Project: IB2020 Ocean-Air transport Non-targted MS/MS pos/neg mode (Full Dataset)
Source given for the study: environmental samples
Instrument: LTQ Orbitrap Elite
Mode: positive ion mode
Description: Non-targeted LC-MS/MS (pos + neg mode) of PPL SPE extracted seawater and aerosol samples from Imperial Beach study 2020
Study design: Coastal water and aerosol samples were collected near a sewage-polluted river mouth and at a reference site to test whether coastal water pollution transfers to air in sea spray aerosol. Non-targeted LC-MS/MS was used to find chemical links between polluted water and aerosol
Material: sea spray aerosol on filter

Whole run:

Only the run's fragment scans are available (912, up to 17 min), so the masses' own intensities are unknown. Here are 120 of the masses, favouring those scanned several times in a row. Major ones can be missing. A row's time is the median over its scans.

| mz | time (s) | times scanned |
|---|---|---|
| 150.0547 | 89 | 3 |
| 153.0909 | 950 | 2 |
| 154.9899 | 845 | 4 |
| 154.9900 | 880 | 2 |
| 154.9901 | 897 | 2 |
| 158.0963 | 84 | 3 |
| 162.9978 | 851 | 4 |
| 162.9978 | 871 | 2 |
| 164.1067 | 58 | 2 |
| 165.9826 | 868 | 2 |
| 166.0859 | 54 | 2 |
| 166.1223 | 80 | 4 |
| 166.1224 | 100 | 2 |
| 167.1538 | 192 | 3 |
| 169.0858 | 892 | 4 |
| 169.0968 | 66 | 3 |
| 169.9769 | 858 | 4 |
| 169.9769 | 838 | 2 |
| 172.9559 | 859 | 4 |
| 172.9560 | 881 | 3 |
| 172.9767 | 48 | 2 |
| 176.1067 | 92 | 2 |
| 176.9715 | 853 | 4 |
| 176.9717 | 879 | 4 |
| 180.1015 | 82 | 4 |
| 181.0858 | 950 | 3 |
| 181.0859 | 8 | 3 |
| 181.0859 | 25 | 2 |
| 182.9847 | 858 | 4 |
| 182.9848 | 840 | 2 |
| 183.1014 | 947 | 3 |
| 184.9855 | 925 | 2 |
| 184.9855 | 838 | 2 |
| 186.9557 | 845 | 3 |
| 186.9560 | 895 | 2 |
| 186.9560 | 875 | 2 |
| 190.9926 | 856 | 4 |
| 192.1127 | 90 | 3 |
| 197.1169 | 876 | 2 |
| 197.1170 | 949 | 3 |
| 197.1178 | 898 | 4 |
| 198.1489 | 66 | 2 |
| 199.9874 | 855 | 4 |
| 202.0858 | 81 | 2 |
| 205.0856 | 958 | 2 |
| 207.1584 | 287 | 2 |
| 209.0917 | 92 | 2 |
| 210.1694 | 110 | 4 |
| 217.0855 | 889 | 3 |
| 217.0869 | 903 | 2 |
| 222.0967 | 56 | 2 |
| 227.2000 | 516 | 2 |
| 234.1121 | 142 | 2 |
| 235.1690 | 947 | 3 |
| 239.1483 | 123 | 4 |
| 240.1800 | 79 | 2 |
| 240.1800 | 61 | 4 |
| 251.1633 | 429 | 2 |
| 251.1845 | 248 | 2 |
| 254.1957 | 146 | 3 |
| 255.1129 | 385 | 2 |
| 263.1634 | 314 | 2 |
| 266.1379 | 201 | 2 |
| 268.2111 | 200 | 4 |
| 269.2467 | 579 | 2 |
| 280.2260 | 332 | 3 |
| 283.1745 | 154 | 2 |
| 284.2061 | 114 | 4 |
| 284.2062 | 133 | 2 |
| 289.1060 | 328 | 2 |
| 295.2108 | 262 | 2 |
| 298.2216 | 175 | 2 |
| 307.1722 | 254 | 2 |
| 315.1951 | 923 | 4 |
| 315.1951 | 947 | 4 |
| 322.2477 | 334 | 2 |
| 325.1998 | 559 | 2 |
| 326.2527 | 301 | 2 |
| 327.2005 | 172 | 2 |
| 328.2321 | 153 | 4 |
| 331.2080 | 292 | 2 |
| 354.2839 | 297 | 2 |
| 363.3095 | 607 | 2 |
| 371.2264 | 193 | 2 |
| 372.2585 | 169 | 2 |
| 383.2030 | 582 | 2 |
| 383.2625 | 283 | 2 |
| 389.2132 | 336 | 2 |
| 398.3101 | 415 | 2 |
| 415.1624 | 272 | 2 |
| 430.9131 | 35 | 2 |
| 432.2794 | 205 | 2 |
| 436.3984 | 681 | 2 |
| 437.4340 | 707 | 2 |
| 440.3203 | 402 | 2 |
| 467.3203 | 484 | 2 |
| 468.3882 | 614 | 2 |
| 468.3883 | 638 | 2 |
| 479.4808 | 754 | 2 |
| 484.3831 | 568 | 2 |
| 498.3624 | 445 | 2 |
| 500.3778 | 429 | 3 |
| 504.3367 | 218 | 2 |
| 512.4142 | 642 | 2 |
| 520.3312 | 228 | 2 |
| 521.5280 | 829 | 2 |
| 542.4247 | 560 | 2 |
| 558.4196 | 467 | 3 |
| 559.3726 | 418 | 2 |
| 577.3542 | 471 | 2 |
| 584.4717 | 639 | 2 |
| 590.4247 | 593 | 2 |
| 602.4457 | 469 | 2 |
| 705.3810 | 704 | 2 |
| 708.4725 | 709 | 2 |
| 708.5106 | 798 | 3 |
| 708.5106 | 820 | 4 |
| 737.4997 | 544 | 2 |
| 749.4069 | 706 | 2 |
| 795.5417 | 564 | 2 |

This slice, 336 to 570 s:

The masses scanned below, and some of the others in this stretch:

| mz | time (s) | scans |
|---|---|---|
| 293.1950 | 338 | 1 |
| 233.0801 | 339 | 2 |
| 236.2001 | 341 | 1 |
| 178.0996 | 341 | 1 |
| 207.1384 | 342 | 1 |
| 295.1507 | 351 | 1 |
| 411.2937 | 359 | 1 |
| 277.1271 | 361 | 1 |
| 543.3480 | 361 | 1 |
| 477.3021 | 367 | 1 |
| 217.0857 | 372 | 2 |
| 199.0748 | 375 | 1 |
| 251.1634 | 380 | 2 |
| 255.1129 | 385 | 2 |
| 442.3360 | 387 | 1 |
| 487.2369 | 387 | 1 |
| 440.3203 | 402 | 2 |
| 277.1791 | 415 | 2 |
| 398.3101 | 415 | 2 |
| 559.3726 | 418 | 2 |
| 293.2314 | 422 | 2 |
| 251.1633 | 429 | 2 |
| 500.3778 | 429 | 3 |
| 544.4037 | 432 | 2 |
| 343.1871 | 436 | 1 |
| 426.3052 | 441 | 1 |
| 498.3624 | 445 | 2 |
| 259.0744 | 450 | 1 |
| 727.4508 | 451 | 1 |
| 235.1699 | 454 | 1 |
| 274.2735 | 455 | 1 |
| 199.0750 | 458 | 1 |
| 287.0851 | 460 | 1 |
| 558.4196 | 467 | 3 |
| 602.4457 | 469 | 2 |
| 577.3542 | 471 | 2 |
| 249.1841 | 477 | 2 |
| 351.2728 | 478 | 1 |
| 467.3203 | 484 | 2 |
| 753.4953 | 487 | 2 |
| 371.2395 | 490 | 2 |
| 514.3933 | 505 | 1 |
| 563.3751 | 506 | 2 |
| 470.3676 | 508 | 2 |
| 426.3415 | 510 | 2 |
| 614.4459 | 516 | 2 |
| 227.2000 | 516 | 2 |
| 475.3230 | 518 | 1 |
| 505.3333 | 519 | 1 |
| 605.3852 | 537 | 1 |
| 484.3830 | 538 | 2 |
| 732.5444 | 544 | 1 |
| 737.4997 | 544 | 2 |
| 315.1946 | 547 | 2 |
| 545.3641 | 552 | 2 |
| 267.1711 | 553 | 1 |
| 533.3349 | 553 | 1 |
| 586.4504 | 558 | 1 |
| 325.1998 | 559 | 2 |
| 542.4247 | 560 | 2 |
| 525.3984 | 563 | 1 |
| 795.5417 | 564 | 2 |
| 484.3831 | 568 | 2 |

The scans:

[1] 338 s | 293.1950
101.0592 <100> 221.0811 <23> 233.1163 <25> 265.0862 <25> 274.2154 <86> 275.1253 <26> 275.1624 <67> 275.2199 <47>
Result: Ion formula probably C14H29O6+.

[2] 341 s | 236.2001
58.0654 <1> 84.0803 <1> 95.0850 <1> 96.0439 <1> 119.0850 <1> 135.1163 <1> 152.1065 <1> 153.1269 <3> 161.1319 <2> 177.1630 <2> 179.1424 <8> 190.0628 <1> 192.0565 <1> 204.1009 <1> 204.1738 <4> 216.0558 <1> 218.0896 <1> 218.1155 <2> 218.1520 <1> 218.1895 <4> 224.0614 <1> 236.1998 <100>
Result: The ion is C15H26NO+. Estimated probability 0.95.
Fragment ions:
- 236.1998 precursor
- 218.1895 C15H24N+ loss of H2O
- 204.1738 C14H22N+ loss of CH4O
- 179.1424 C12H19O+ loss of C3H7N
- 177.1630 C13H21+ loss of C2H5NO
- 161.1319 C12H17+ loss of C3H9NO
- 153.1269 C10H17O+ loss of C5H9N
- 152.1065 C9H14NO+ loss of C6H12
- 135.1163 C10H15+
- 119.0850 C9H11+
- 96.0439 C5H6NO+
- 95.0850 C7H11+
- 84.0803 C5H10N+
- 58.0654 C3H8N+

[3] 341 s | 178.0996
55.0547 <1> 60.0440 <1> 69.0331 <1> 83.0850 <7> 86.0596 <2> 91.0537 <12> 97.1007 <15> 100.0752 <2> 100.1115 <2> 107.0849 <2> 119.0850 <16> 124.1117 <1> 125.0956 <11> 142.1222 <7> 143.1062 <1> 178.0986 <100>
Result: Neutral losses: HCl to 142.1222. Small ions: 142.1222 C8H16NO+, 125.0956 C8H13O+, 119.0850 C9H11+, 107.0849 C8H11+, 100.1115 C6H14N+, 100.0752 C5H10NO+, 97.1007 C7H13+, 86.0596 C4H8NO+, 83.0850 C6H11+, 60.0440 C2H6NO+.

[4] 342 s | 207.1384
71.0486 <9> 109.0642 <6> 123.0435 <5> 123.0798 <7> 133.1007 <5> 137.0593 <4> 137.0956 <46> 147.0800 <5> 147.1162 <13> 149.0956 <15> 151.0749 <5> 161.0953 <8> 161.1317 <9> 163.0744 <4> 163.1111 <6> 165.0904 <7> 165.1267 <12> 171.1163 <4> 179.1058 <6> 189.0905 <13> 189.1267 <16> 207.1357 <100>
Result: Neutral losses: H2O to 189.1267, C2H2O to 165.1267, CH2O2 to 161.1317, C2H4O2 to 147.1162. Small ions: 165.1267 C11H17O+, 165.0904 C10H13O2+, 163.1111 C11H15O+, 161.1317 C12H17+, 151.0749 C9H11O2+, 149.0956 C10H13O+, 147.1162 C11H15+, 137.0956 C9H13O+, 137.0593 C8H9O2+, 133.1007 C10H13+, 123.0798 C8H11O+, 123.0435 C7H7O2+, 109.0642 C7H9O+, 71.0486 C4H7O+.

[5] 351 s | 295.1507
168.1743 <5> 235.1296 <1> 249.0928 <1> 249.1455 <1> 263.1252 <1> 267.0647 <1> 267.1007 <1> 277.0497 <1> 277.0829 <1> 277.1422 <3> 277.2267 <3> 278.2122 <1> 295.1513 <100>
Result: The ion is C14H24NaO5+. A better scan would help confirm this.

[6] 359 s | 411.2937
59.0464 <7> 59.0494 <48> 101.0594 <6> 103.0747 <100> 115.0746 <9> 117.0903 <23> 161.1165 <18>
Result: Likely formula C20H42O8 ([M+H]+, ion C20H43O8+). Estimated probability 0.89.
Fragment ions:
- 161.1165 C8H17O3+
- 117.0903 C6H13O2+
- 115.0746 C6H11O2+
- 103.0747 C5H11O2+
- 101.0594 C5H9O2+
- 59.0494 C3H7O+

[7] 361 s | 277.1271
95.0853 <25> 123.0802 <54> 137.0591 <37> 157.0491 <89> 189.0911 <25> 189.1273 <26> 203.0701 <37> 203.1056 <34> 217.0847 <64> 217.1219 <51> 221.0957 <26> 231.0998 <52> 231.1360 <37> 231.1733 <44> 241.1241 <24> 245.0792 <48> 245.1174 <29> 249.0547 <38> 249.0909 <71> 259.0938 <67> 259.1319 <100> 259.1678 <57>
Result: Ion formula probably C12H21O7+. A better scan would help confirm this.

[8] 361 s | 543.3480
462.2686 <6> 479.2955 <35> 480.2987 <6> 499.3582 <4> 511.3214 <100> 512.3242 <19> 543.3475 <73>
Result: Neutral losses: CH4O to 511.3214.

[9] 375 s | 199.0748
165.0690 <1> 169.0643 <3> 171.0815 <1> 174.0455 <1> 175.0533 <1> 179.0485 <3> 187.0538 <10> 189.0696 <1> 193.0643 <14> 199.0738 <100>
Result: Ion formula probably C13H11O2+. This ion alone may not settle the call.

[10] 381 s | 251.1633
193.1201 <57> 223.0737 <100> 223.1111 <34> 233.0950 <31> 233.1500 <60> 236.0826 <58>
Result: The ion is C15H23O3+. A better scan would help confirm this.

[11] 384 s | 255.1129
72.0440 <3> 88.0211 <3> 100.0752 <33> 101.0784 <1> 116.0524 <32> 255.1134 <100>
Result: [M+Na]+ of C10H20N2O2S; best candidate, uncertain: diethylcarbamothioyl N,N-diethylcarbamate, CCN(CC)C(=O)OC(=S)N(CC)CC. Estimated probability 0.57.
Fragment ions:
- 255.1134 precursor
- 116.0524 C5H10NS+
- 100.0752 C5H10NO+
- 88.0211 C3H6NS+
- 72.0440 C3H6NO+

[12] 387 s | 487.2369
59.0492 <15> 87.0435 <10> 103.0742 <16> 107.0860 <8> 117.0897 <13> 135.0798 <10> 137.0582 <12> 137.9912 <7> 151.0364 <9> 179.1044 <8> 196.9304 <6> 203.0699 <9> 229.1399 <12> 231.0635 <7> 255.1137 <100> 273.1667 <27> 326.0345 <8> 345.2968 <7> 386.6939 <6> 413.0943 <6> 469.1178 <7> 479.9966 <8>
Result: Appears at about the same time as scan 11, and the two masses fit one molecule, C10H20N2O2S, as [M+Na]+ there and [2M+Na]+ here. Going by this scan only: Small ions: 135.0798 C9H11O+, 87.0435 C4H7O2+, 59.0492 C3H7O+.

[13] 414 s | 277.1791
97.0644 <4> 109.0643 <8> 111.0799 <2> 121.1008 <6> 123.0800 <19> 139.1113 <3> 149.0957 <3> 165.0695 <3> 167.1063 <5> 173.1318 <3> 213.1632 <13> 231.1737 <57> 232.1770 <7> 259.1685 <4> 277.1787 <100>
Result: [M+H]+ of C17H24O3; best candidate, uncertain: 13-Keto-8(14)-Podocarpen-18-oic acid, CC1(C(=O)O)CCCC2(C)C3CCC(=O)C=C3CCC12. Estimated probability 0.59.
Fragment ions:
- 277.1787 precursor
- 259.1685 C17H23O2+ loss of H2O
- 231.1737 C16H23O+ loss of CH2O2
- 213.1632 C16H21+ loss of CH2O2 + H2O
- 173.1318 C13H17+
- 167.1063 C10H15O2+
- 149.0957 C10H13O+
- 139.1113 C9H15O+
- 123.0800 C8H11O+
- 121.1008 C9H13+
- 111.0799 C7H11O+
- 109.0643 C7H9O+
- 97.0644 C6H9O+
Structure candidates for C17H24O3 [M+H]+, most likely first:
- 13-Keto-8(14)-Podocarpen-18-oic acid, CC1(C(=O)O)CCCC2(C)C3CCC(=O)C=C3CCC12, p=59%
- CC1(C(=O)O)CCC2C(CCC3=CC(=O)CCC32C)C1, p=4%
- CC(C)=C1CC(C)(C(=O)O)C23CCCC12CC(=O)CC3, p=3%
- something else, p=34%

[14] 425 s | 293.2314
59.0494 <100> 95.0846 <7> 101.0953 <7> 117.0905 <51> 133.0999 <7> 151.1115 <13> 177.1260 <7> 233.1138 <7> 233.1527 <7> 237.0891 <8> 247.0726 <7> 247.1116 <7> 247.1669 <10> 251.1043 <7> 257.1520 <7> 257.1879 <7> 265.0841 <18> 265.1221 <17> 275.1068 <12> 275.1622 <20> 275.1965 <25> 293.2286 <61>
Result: Likely formula C15H32O5 ([M+H]+, ion C15H33O5+). Estimated probability 0.91.
Fragment ions:
- 293.2286 precursor
- 177.1260 C12H17O+
- 151.1115 C10H15O+
- 133.0999 C10H13+
- 117.0905 C6H13O2+
- 101.0953 C6H13O+
- 95.0846 C7H11+
- 59.0494 C3H7O+
Structure candidates for C15H32O5 [M+H]+, most likely first:
- CC(O)COC(C)COC(C)COC(C)COC(C)C, p=10%
- something else, p=90%

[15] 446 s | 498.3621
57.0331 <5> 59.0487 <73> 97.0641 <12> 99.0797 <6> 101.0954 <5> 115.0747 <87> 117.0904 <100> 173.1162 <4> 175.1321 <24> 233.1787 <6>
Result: Likely formula C24H48O9 ([M+NH4]+, ion C24H52NO9+). Estimated probability 0.88. Likely class: Organooxygen compounds.
Fragment ions:
- 175.1321 C9H19O3+
- 173.1162 C9H17O3+
- 117.0904 C6H13O2+
- 115.0747 C6H11O2+
- 101.0954 C6H13O+
- 99.0797 C6H11O+
- 97.0641 C6H9O+
- 59.0487 C3H7O+
- 57.0331 C3H5O+

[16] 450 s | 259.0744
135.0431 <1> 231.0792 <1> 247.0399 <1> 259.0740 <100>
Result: Ion formula probably C18H11O2+.

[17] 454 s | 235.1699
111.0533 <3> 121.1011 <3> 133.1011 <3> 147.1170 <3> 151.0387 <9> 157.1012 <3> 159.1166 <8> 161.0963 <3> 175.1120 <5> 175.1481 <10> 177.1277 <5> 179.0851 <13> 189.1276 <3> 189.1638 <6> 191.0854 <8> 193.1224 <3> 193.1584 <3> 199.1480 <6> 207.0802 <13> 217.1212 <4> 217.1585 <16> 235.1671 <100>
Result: Neutral losses: H2O to 217.1585, 2 H2O to 199.1480, CH2O2 to 189.1638, C2H4O2 to 175.1481. Small ions: 159.1166 C12H15+, 133.1011 C10H13+, 121.1011 C9H13+.

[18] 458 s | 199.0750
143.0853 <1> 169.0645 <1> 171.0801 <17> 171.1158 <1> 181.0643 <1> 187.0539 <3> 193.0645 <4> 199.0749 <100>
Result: The ion is C13H11O2+. Estimated probability 1.00.
Fragment ions:
- 199.0749 precursor
- 181.0643 C13H9O+ loss of H2O
- 171.0801 C12H11O+ loss of CO
- 169.0645 C12H9O+ loss of CH2O
- 143.0853 C11H11+ loss of C2O2

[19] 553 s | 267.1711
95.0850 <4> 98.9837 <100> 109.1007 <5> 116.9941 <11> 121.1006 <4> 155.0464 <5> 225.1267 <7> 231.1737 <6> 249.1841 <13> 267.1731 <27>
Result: Likely Tributyl phosphate, CCCCOP(=O)(OCCCC)OCCCC (C12H27O4P, [M+H]+). Estimated probability 0.82.
Fragment ions:
- 267.1731 precursor
- 155.0464 C4H12O4P+
- 121.1006 C9H13+
- 109.1007 C8H13+
- 98.9837 H4O4P+
- 95.0850 C7H11+
Structure candidates for C12H27O4P [M+H]+, most likely first:
- Tributyl phosphate, CCCCOP(=O)(OCCCC)OCCCC, p=82%
- something else, p=18%

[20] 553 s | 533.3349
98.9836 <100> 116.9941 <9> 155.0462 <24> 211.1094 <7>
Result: Elutes with scan 19, and together they fit one molecule, C12H27O4P, as [M+H]+ there and [2M+H]+ here. The ion is then C24H55O8P2+.
Fragment ions:
- 211.1094 C8H20O4P+
- 155.0462 C4H12O4P+
- 98.9836 H4O4P+

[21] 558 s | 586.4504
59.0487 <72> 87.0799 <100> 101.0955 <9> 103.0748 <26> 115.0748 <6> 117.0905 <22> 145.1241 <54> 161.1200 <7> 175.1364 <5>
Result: Likely formula C29H60O10 ([M+NH4]+, ion C29H64NO10+). Estimated probability 0.98. Likely class: Organooxygen compounds.
Fragment ions:
- 117.0905 C6H13O2+
- 115.0748 C6H11O2+
- 103.0748 C5H11O2+
- 101.0955 C6H13O+
- 87.0799 C5H11O+
- 59.0487 C3H7O+

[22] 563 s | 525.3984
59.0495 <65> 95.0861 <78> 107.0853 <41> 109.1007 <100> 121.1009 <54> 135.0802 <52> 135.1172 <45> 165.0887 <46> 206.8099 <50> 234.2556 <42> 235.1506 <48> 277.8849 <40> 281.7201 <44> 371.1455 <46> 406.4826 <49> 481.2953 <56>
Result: Likely formula C27H56O9 ([M+H]+, ion C27H57O9+). Estimated probability 0.76. Likely class: Organooxygen compounds. A better scan would help confirm this.
Fragment ions:
- 135.1172 C10H15+
- 135.0802 C9H11O+
- 121.1009 C9H13+
- 109.1007 C8H13+
- 107.0853 C8H11+
- 95.0861 C7H11+
- 59.0495 C3H7O+

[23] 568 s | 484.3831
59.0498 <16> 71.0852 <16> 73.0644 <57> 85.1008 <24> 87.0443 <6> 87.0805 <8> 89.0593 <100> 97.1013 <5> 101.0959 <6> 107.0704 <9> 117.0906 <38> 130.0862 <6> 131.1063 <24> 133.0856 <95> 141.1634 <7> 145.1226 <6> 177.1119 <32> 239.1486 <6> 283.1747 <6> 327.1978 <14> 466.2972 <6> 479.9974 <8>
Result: Likely formula C24H50O8 ([M+NH4]+, ion C24H54NO8+). Estimated probability 0.75. Likely class: Organooxygen compounds.
Fragment ions:
- 283.1747 C12H27O7+
- 239.1486 C10H23O6+
- 177.1119 C8H17O4+
- 145.1226 C8H17O2+
- 141.1634 C10H21+
- 133.0856 C6H13O3+
- 131.1063 C7H15O2+
- 117.0906 C6H13O2+
- 107.0704 C4H11O3+
- 101.0959 C6H13O+
- 97.1013 C7H13+
- 89.0593 C4H9O2+
- 87.0805 C5H11O+
- 87.0443 C4H7O2+
- 85.1008 C6H13+
- 73.0644 C4H9O+
- 71.0852 C5H11+
- 59.0498 C3H7O+
Structure candidates for C24H50O8 [M+NH4]+, most likely first:
- CCCCCCCCCCOCCOCCOCCOCCOCCOCCOCCO, p=44%
- something else, p=56%

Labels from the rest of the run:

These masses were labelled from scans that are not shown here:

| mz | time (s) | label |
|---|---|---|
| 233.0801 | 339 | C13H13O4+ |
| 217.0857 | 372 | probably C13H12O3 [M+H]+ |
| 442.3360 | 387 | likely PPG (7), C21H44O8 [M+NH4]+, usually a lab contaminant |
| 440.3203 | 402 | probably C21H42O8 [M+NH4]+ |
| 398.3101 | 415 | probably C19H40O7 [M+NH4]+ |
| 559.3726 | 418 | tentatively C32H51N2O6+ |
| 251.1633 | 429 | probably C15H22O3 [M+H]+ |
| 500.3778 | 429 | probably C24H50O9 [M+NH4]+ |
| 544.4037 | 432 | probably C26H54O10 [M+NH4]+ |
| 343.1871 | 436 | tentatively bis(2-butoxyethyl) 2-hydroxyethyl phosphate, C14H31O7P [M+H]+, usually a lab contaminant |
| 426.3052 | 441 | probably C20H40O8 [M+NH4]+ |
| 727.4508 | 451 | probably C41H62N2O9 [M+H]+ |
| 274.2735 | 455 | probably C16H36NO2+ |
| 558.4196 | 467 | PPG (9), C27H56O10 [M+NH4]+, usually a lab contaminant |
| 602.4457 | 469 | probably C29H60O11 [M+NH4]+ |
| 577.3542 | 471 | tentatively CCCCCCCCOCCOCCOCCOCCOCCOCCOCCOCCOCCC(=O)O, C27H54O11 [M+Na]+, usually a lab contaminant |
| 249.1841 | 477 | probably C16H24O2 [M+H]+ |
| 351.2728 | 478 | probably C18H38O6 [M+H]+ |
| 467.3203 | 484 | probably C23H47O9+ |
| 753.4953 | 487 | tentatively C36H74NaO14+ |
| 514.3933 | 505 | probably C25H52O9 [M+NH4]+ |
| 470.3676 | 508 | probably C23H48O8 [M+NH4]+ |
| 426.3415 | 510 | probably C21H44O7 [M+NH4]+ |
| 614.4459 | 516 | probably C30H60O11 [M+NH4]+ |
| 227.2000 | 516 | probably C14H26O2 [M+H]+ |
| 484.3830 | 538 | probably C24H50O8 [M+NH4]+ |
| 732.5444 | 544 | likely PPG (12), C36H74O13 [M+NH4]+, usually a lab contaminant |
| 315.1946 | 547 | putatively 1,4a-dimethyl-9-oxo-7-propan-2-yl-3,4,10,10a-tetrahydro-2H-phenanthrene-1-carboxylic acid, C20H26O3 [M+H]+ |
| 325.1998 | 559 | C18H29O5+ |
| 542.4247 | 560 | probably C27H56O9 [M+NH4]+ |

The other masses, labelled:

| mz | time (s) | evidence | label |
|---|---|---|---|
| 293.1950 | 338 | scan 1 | tentatively C14H29O6+ |
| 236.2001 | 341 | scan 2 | C15H26NO+ |
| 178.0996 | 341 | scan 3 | unassigned |
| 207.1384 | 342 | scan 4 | unassigned |
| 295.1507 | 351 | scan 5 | probably C14H24NaO5+ |
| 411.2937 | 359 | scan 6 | probably C20H42O8 [M+H]+ |
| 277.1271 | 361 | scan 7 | tentatively C12H21O7+ |
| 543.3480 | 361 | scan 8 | unassigned |
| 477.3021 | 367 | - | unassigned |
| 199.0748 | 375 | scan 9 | tentatively C13H11O2+ |
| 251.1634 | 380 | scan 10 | probably C15H23O3+ |
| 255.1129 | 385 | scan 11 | tentatively diethylcarbamothioyl N,N-diethylcarbamate, C10H20N2O2S [M+Na]+ |
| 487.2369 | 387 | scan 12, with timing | probably [2M+Na]+ of the molecule that gives 255.1129 (tentatively diethylcarbamothioyl N,N-diethylcarbamate) |
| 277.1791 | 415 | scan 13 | tentatively 13-Keto-8(14)-Podocarpen-18-oic acid, C17H24O3 [M+H]+ |
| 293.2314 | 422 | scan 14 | probably C15H32O5 [M+H]+ |
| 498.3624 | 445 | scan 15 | probably C24H48O9 [M+NH4]+ |
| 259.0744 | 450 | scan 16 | tentatively C18H11O2+ |
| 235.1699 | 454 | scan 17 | unassigned |
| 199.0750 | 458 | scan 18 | C13H11O2+ |
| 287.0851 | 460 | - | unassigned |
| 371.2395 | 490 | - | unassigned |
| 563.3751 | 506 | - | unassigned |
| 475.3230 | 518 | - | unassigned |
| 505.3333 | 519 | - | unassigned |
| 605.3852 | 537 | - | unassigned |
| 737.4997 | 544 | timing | probably [M+Na]+ of the molecule that gives 732.5444 (likely PPG (12)), usually a lab contaminant |
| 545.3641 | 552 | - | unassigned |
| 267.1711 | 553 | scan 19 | likely Tributyl phosphate, C12H27O4P [M+H]+, usually a lab contaminant |
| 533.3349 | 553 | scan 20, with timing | probably [2M+H]+ of the molecule that gives 267.1711 (likely Tributyl phosphate), usually a lab contaminant |
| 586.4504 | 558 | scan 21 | probably C29H60O10 [M+NH4]+ |
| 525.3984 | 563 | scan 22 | probably C27H56O9 [M+H]+ |
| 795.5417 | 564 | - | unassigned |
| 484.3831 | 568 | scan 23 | probably C24H50O8 [M+NH4]+ |

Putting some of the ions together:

- At 385 s, 2 masses probably come from one molecule, tentatively diethylcarbamothioyl N,N-diethylcarbamate (C10H20N2O2S): 255.1129 [M+Na]+ and 487.2369 [2M+Na]+.
- At 544 s, 2 masses probably come from one molecule, likely PPG (12) (C36H74O13), usually a lab contaminant: 732.5444 [M+NH4]+ and 737.4997 [M+Na]+.
- At 553 s, 2 masses probably come from one molecule, likely Tributyl phosphate (C12H27O4P), usually a lab contaminant: 267.1711 [M+H]+ and 533.3349 [2M+H]+.